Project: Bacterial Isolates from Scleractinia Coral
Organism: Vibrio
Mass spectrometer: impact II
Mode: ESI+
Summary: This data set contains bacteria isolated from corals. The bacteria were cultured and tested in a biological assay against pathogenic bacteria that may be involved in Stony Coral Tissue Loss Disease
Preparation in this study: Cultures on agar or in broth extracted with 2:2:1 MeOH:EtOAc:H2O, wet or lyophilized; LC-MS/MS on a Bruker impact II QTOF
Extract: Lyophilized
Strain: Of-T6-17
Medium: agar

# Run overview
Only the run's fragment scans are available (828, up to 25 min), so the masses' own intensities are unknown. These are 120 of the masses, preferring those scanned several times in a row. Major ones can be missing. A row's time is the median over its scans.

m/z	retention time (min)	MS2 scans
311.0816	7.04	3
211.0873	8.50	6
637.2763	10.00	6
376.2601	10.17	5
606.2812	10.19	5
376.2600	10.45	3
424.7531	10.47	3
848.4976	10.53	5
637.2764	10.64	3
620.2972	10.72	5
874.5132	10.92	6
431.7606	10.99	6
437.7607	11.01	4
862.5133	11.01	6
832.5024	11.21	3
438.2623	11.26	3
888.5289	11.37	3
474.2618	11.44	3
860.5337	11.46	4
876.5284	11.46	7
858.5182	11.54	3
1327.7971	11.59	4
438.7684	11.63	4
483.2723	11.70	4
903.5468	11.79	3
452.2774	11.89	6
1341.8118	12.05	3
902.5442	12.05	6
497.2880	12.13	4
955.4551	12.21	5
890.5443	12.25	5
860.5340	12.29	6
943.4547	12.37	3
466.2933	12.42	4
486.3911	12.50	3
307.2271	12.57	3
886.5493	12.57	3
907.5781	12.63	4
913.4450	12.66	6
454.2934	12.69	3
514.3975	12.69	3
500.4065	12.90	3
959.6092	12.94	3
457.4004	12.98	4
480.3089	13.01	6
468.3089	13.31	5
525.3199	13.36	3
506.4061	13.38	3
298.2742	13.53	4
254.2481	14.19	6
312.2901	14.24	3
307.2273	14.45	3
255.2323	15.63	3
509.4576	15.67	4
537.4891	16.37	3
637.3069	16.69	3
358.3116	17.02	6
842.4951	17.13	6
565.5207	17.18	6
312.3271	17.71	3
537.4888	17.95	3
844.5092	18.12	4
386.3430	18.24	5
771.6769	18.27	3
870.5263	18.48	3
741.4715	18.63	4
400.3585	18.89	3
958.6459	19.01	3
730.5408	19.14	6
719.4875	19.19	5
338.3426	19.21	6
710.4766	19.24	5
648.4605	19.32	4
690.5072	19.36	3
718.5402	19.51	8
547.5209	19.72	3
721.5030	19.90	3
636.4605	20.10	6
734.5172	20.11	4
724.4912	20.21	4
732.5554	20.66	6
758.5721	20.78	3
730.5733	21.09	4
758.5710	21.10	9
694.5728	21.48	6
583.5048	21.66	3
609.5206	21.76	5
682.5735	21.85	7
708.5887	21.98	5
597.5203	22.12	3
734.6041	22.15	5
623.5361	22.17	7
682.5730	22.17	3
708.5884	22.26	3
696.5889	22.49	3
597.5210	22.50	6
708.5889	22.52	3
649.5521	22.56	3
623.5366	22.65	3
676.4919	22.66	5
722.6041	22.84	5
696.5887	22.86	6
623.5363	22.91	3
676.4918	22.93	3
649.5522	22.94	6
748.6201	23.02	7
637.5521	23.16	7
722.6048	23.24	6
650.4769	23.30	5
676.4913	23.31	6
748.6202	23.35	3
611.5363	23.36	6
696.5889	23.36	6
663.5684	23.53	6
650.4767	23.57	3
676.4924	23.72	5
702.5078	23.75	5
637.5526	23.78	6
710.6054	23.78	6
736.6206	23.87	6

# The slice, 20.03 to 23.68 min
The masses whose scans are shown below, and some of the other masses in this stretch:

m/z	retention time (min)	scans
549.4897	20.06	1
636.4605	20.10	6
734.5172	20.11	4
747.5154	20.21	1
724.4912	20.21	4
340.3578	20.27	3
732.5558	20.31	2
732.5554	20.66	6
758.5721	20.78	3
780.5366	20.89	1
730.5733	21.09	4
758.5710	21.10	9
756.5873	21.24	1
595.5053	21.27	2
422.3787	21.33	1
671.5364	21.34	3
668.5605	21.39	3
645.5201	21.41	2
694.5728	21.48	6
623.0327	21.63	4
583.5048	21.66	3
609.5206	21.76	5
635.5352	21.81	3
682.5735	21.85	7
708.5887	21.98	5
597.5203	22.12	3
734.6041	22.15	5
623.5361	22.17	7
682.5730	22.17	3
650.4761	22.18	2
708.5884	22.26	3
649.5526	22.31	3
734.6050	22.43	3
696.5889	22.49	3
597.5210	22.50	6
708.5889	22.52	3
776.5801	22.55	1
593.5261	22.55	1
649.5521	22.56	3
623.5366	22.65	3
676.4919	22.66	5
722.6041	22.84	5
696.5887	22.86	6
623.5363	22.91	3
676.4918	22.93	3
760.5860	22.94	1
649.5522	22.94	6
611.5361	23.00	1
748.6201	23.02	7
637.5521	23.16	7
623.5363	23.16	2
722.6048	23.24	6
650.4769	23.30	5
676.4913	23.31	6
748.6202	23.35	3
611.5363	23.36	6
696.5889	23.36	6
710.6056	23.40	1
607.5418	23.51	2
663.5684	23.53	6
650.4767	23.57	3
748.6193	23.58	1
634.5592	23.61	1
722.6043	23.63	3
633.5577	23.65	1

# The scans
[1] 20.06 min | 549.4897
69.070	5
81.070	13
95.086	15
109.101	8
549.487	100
Tentative composition C35H65O4+.
Peaks: m/z 549.487 C35H65O4+ (precursor); m/z 109.101 C8H13+; m/z 95.086 C7H11+; m/z 81.070 C6H9+; m/z 69.070 C5H9+

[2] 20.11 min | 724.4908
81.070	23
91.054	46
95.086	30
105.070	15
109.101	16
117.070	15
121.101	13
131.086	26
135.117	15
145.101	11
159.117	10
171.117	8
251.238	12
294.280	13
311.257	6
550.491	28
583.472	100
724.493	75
PE 35:5, C40H70NO8P, [M+H]+; phosphatidylethanolamine by its class-specific fragments. Sum composition; the individual chains are not resolved.
Peaks: m/z 724.493 C40H71NO8P+ (precursor); m/z 583.472 C38H63O4+; m/z 311.257 C19H35O3+; m/z 294.280 C19H36NO+; m/z 251.238 C17H31O+; m/z 171.117 C13H15+; m/z 159.117 C12H15+; m/z 145.101 C11H13+; m/z 135.117 C10H15+; m/z 131.086 C10H11+; m/z 121.101 C9H13+; m/z 117.070 C9H9+; m/z 109.101 C8H13+; m/z 105.070 C8H9+; m/z 95.086 C7H11+; m/z 91.054 C7H7+; m/z 81.070 C6H9+

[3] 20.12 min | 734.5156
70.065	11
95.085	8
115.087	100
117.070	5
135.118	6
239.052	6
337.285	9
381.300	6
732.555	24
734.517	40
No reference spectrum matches. No confident formula. Fragments with one fitting formula: 117.070 C9H9+, 115.087 C5H11N2O+, 95.085 C7H11+, 70.065 C4H8N+.

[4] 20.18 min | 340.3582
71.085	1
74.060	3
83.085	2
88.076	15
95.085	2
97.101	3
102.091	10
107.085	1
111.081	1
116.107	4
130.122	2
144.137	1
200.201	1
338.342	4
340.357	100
[M+H]+ of C22H45NO; a weak lead is Docosanamide, CCCCCCCCCCCCCCCCCCCCCC(N)=O or something close to it.
Peaks: m/z 340.357 C22H46NO+ (precursor); m/z 144.137 C8H18NO+; m/z 130.122 C7H16NO+; m/z 116.107 C6H14NO+; m/z 111.081 C7H11O+; m/z 107.085 C8H11+; m/z 102.091 C5H12NO+; m/z 97.101 C7H13+; m/z 95.085 C7H11+; m/z 88.076 C4H10NO+; m/z 83.085 C6H11+; m/z 74.060 C3H8NO+; m/z 71.085 C5H11+

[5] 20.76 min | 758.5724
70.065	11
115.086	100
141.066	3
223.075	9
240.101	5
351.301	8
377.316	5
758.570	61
The ion is C42H81NO8P+. A better scan would help confirm this. Some main peaks are unassigned, so the spectrum may be mixed.

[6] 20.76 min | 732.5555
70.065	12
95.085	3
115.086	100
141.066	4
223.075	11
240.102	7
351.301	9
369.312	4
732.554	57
Tentative composition C40H79NO8P+. A better scan would help confirm this. Some main peaks are unassigned, so the spectrum may be mixed.

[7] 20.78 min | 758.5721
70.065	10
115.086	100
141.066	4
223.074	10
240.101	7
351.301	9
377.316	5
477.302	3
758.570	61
The ion is C42H81NO8P+. A better scan would help confirm this. Some main peaks are unassigned, so the spectrum may be mixed.

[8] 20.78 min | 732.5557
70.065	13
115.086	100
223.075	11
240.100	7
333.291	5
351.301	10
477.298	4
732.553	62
Tentative composition C40H79NO8P+. A better scan would help confirm this. Some main peaks are unassigned, so the spectrum may be mixed.

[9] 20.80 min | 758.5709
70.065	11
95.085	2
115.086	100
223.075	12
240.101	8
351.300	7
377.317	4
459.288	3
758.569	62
The ion is C42H81NO8P+. A better scan would help confirm this. Some main peaks are unassigned, so the spectrum may be mixed.

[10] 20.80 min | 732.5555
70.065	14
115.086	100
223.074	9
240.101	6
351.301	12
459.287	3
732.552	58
Tentative composition C40H79NO8P+. A better scan would help confirm this. Some main peaks are unassigned, so the spectrum may be mixed.

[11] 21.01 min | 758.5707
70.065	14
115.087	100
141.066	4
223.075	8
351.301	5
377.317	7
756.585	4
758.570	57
The ion is C42H81NO8P+. A better scan would help confirm this. Some main peaks are unassigned, so the spectrum may be mixed.

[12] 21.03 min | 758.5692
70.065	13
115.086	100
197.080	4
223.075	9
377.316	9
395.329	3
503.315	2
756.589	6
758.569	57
Tentative composition C42H81NO8P+. A better scan would help confirm this. Some main peaks are unassigned, so the spectrum may be mixed.

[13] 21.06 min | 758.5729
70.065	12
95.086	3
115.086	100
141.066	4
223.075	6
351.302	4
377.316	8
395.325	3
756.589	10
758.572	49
Tentative composition C42H81NO8P+. A better scan would help confirm this. Some main peaks are unassigned, so the spectrum may be mixed.

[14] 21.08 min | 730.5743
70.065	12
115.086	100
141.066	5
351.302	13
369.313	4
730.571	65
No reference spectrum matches. No confident formula. Fragments with one fitting formula: 141.066 C6H9N2O2+, 115.086 C5H11N2O+, 70.065 C4H8N+.

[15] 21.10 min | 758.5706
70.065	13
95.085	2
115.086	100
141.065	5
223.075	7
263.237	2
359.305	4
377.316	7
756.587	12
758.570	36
Tentative composition C42H81NO8P+. A better scan would help confirm this. Some main peaks are unassigned, so the spectrum may be mixed.

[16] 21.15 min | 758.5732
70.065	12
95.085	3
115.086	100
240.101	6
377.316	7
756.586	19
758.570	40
Tentative composition C42H81NO8P+. A better scan would help confirm this. Some main peaks are unassigned, so the spectrum may be mixed.

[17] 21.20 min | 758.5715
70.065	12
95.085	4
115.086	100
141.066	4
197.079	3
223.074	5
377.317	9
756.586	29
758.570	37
The ion is C42H81NO8P+. A better scan would help confirm this. Some main peaks are unassigned, so the spectrum may be mixed.

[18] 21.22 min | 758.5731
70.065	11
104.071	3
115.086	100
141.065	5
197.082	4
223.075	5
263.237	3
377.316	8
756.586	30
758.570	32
Tentative composition C42H81NO8P+. A better scan would help confirm this. Some main peaks are unassigned, so the spectrum may be mixed.

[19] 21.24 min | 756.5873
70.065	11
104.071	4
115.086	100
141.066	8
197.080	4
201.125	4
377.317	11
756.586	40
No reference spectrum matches. No confident formula. Fragments with one fitting formula: 141.066 C6H9N2O2+, 115.086 C5H11N2O+, 70.065 C4H8N+.

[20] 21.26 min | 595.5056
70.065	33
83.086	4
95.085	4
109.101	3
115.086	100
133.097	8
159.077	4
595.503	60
Likely formula C35H66N2O5 ([M+H]+, ion C35H67N2O5+). Likely class: Carboxylic acids and derivatives.
Peaks: m/z 595.503 C35H67N2O5+ (precursor); m/z 133.097 C5H13N2O2+; m/z 115.086 C5H11N2O+; m/z 70.065 C4H8N+

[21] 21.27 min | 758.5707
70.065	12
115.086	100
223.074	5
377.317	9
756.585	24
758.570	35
The ion is C42H81NO8P+. A better scan would help confirm this. Some main peaks are unassigned, so the spectrum may be mixed.

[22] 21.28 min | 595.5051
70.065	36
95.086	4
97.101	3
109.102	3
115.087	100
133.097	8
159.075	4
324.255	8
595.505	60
Likely formula C35H66N2O5 ([M+H]+, ion C35H67N2O5+). Likely class: Carboxylic acids and derivatives.
Peaks: m/z 595.505 C35H67N2O5+ (precursor); m/z 133.097 C5H13N2O2+; m/z 115.087 C5H11N2O+; m/z 95.086 C7H11+; m/z 70.065 C4H8N+

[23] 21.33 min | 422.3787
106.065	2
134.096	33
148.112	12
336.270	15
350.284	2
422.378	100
Likely formula C30H47N ([M+H]+, ion C30H48N+). Likely class: Benzene and substituted derivatives.
Peaks: m/z 422.378 C30H48N+ (precursor); m/z 350.284 C25H36N+; m/z 336.270 C24H34N+; m/z 148.112 C10H14N+; m/z 134.096 C9H12N+; m/z 106.065 C7H8N+

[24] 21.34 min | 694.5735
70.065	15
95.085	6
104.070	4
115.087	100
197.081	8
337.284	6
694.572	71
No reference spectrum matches. Tentative formulas, best first: C40H76N3O6+, score 0.14. Fragments with one fitting formula: 115.087 C5H11N2O+, 95.085 C7H11+, 70.065 C4H8N+.

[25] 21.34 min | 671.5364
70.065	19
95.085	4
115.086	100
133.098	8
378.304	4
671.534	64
Likely formula C41H70N2O5 ([M+H]+, ion C41H71N2O5+).
Peaks: m/z 671.534 C41H71N2O5+ (precursor); m/z 133.098 C5H13N2O2+; m/z 115.086 C5H11N2O+; m/z 95.085 C7H11+; m/z 70.065 C4H8N+
Ranked candidates for C41H70N2O5 [M+H]+: CCC=CCC=CCC=CCC=CCCCCC(=O)OC(C=CCCCCCCCC)CCCCCCC(=O)NC(CCCN)C(=O)O, p=44%; CCC=CCC=CCC=CCC=CCC=CCCCCCC(=O)OC(CCCCCC)CCCCCCC(=O)NC(CCCN)C(=O)O, p=11%; CCC=CCC=CCC=CCC=CCC=CCCCC(=O)OC(CCCCCCCC)CCCCCCC(=O)NC(CCCN)C(=O)O, p=7%; CCC=CCC=CCC=CCC=CCC=CCC(=O)OC(CCCCCCCCC)CCCCCCCC(=O)NC(CCCN)C(=O)O, p=5%; CCC=CCC=CCC=CCC=CCCCCC(=O)OCCCCCCCCC=CCCCCCCCC(=O)NC(CCCN)C(=O)O (in silico), p=3%; other, p=30%

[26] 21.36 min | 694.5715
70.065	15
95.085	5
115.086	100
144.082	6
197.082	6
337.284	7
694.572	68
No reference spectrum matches. No confident formula. Fragments with one fitting formula: 115.086 C5H11N2O+, 95.085 C7H11+, 70.065 C4H8N+.

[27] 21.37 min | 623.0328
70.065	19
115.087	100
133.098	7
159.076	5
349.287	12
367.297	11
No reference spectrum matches. No confident formula. Fragments with one fitting formula: 115.087 C5H11N2O+, 70.065 C4H8N+.

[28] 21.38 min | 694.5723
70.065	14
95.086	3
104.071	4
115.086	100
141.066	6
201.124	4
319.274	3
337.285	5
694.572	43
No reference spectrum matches. No confident formula. Fragments with one fitting formula: 141.066 C6H9N2O2+, 115.086 C5H11N2O+, 70.065 C4H8N+.

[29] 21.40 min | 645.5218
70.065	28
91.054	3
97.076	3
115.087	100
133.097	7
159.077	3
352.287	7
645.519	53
[M+H]+ of C39H68N2O5; a weak lead is CCC=CCC=CCC=CCC=CCCCCC(=O)OC(CCCCCCCC)CCCCCCC(=O)NC(CCCN)C(=O)O or something close to it. Likely class: Carboxylic acids and derivatives.
Peaks: m/z 645.519 C39H69N2O5+ (precursor); m/z 133.097 C5H13N2O2+; m/z 115.087 C5H11N2O+; m/z 70.065 C4H8N+
Ranked candidates for C39H68N2O5 [M+H]+: CCC=CCC=CCC=CCC=CCCCCC(=O)OC(CCCCCCCC)CCCCCCC(=O)NC(CCCN)C(=O)O, p=34%; CCC=CCC=CCC=CCC=CCCCCCCC(=O)OC(CCCCCC)CCCCCCC(=O)NC(CCCN)C(=O)O, p=4%; CCC=CCC=CCC=CCC=CCCC(=O)OC(CCCCCCCCC)CCCCCCCC(=O)NC(CCCN)C(=O)O, p=4%; other, p=58%

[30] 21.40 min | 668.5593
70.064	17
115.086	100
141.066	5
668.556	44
Tentative composition C38H74N3O6+. Another ion of the same compound would help confirm this.
Peaks: m/z 668.556 C38H74N3O6+ (precursor); m/z 141.066 C6H9N2O2+; m/z 115.086 C5H11N2O+; m/z 70.064 C4H8N+

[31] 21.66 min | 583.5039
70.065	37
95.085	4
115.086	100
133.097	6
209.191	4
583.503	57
[M+H]+ of C34H66N2O5; a weak lead is CCCCCCCCCCCCCCC(=O)OC(CCCCCC)CCCCCCC(=O)NC(CCCN)C(=O)O or something close to it. Likely class: Carboxylic acids and derivatives.
Peaks: m/z 583.503 C34H67N2O5+ (precursor); m/z 133.097 C5H13N2O2+; m/z 115.086 C5H11N2O+; m/z 70.065 C4H8N+
Ranked candidates for C34H66N2O5 [M+H]+: CCCCCCCCCCCCCCC(=O)OC(CCCCCC)CCCCCCC(=O)NC(CCCN)C(=O)O, p=15%; CCCCCCCCCCCC(CC(=O)NC(CCCN)C(=O)O)OC(=O)CCCCCCCCCCCC(C)C (in silico), p=5%; other, p=80%

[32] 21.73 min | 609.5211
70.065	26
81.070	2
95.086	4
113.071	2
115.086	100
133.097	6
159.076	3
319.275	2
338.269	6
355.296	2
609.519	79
Likely formula C36H68N2O5 ([M+H]+, ion C36H69N2O5+). Likely class: Carboxylic acids and derivatives.
Peaks: m/z 609.519 C36H69N2O5+ (precursor); m/z 338.269 C20H36NO3+; m/z 133.097 C5H13N2O2+; m/z 115.086 C5H11N2O+; m/z 70.065 C4H8N+
Ranked candidates for C36H68N2O5 [M+H]+: CCCCCCC=CCCCCCCCC(=O)OC(CCCCCCC)CCCCCCC(=O)NC(CCCN)C(=O)O, p=15%; CCCCCC=CCCCCCCCC(=O)OC(CCCCCCCC)CCCCCCC(=O)NC(CCCN)C(=O)O, p=4%; CCCCCCC=CCCCCCCCC(=O)OC(CCCCCCCCCCCC)CC(=O)NC(CCCN)C(=O)O (in silico), p=4%; CCCCCCC=CCCCCCCCC(=O)OC(CCCCCCCC)CCCCCC(=O)NC(CCCN)C(=O)O (in silico), p=3%; other, p=74%

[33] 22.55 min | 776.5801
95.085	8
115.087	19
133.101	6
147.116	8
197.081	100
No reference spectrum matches. No confident formula. Fragments with one fitting formula: 147.116 C11H15+, 133.101 C10H13+, 115.087 C5H11N2O+, 95.085 C7H11+.

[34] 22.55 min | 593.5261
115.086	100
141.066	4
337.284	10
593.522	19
Tentative composition C36H69N2O4+.
Peaks: m/z 593.522 C36H69N2O4+ (precursor); m/z 337.284 C20H37N2O2+; m/z 141.066 C6H9N2O2+; m/z 115.086 C5H11N2O+
Ranked candidates for C36H68N2O4 [M+H]+: CCCCCCCCCCCCCCCC(=O)OC(CCCCCCCCCCCC)CC(=O)NC1CCCNC1=O (in silico), p=12%; other, p=88%

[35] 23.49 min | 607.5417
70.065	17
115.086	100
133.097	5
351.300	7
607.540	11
The ion is C37H71N2O4+. Another ion of the same compound would help confirm this.
Peaks: m/z 607.540 C37H71N2O4+ (precursor); m/z 351.300 C21H39N2O2+; m/z 133.097 C5H13N2O2+; m/z 115.086 C5H11N2O+; m/z 70.065 C4H8N+

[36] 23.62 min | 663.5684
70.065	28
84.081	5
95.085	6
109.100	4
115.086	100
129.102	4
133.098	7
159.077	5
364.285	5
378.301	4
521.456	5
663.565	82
Likely formula C40H74N2O5 ([M+H]+, ion C40H75N2O5+).
Peaks: m/z 663.565 C40H75N2O5+ (precursor); m/z 521.456 C33H61O4+; m/z 364.285 C22H38NO3+; m/z 159.077 C6H11N2O3+; m/z 115.086 C5H11N2O+; m/z 95.085 C7H11+; m/z 84.081 C5H10N+; m/z 70.065 C4H8N+
Ranked candidates for C40H74N2O5 [M+H]+: CCCCCCCC=CCCCCCCCC(=O)OC(C=CCCCCCCCC)CCCCCCC(=O)NC(CCCN)C(=O)O, p=8%; CCCCCC=CCC=CCCCCCCCC(=O)OC(CCCCCCCC)CCCCCCCC(=O)NC(CCCN)C(=O)O, p=4%; CCCCCC=CCC=CCCCCCCCCCCCC(=O)OC(CCCCCC)CCCCCC(=O)NC(CCCN)C(=O)O, p=3%; other, p=85%

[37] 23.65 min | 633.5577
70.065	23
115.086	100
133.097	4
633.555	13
Tentative composition C39H73N2O4+.
Peaks: m/z 633.555 C39H73N2O4+ (precursor); m/z 133.097 C5H13N2O2+; m/z 115.086 C5H11N2O+; m/z 70.065 C4H8N+

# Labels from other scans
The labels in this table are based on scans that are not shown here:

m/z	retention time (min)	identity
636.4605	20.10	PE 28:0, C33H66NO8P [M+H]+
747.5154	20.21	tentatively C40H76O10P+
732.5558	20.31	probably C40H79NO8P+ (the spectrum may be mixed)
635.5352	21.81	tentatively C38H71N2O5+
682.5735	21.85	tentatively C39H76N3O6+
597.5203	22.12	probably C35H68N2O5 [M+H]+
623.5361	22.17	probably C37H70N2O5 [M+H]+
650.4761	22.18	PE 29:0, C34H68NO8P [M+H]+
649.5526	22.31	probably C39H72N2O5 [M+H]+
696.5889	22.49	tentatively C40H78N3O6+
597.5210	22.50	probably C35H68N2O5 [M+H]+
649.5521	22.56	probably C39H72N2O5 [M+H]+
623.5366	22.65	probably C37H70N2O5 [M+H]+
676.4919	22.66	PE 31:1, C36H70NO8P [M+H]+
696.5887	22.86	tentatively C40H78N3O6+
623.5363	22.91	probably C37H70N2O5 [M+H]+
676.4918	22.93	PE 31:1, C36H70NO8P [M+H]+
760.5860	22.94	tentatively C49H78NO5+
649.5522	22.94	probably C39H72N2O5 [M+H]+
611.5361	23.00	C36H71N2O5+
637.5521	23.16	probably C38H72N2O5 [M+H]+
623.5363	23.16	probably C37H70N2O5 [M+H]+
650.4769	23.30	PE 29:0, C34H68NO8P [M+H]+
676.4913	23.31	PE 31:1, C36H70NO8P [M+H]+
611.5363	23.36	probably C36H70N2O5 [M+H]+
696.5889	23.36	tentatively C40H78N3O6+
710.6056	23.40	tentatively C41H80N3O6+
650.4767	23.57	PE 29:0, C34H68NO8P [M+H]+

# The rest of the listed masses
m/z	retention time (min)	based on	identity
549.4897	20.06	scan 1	tentatively C35H65O4+
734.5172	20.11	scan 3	unknown
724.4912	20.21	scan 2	PE 35:5, C40H70NO8P [M+H]+
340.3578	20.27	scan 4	tentatively Docosanamide or an isomer, C22H45NO [M+H]+, usually a lab contaminant
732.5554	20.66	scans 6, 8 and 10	tentatively C40H79NO8P+ (the spectrum may be mixed)
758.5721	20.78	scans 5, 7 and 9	probably C42H81NO8P+ (the spectrum may be mixed)
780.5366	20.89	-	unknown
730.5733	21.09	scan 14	unknown
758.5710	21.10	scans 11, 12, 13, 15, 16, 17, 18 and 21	probably C42H81NO8P+ (the spectrum may be mixed)
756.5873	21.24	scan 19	unknown
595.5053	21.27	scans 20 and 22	probably C35H66N2O5 [M+H]+
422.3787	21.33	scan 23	probably C30H47N [M+H]+
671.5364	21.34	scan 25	probably C41H70N2O5 [M+H]+
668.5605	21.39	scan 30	tentatively C38H74N3O6+
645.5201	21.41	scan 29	tentatively CCC=CCC=CCC=CCC=CCCCCC(=O)OC(CCCCCCCC)CCCCCCC(=O)NC(CCCN)C(=O)O or an isomer, C39H68N2O5 [M+H]+
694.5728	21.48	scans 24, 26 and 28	unknown
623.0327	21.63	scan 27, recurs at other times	unknown (perhaps background, or a peak's tail)
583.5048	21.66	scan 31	tentatively CCCCCCCCCCCCCCC(=O)OC(CCCCCC)CCCCCCC(=O)NC(CCCN)C(=O)O or an isomer, C34H66N2O5 [M+H]+
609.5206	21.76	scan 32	probably C36H68N2O5 [M+H]+
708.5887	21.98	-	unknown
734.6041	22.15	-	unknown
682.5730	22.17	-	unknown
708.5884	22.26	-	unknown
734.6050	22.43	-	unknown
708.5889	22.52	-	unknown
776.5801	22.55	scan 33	unknown
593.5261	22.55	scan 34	tentatively C36H69N2O4+
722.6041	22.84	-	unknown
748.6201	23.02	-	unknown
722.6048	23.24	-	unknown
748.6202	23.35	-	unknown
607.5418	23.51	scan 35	probably C37H71N2O4+
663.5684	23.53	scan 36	probably C40H74N2O5 [M+H]+
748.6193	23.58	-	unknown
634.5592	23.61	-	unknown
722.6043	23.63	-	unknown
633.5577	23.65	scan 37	tentatively C39H73N2O4+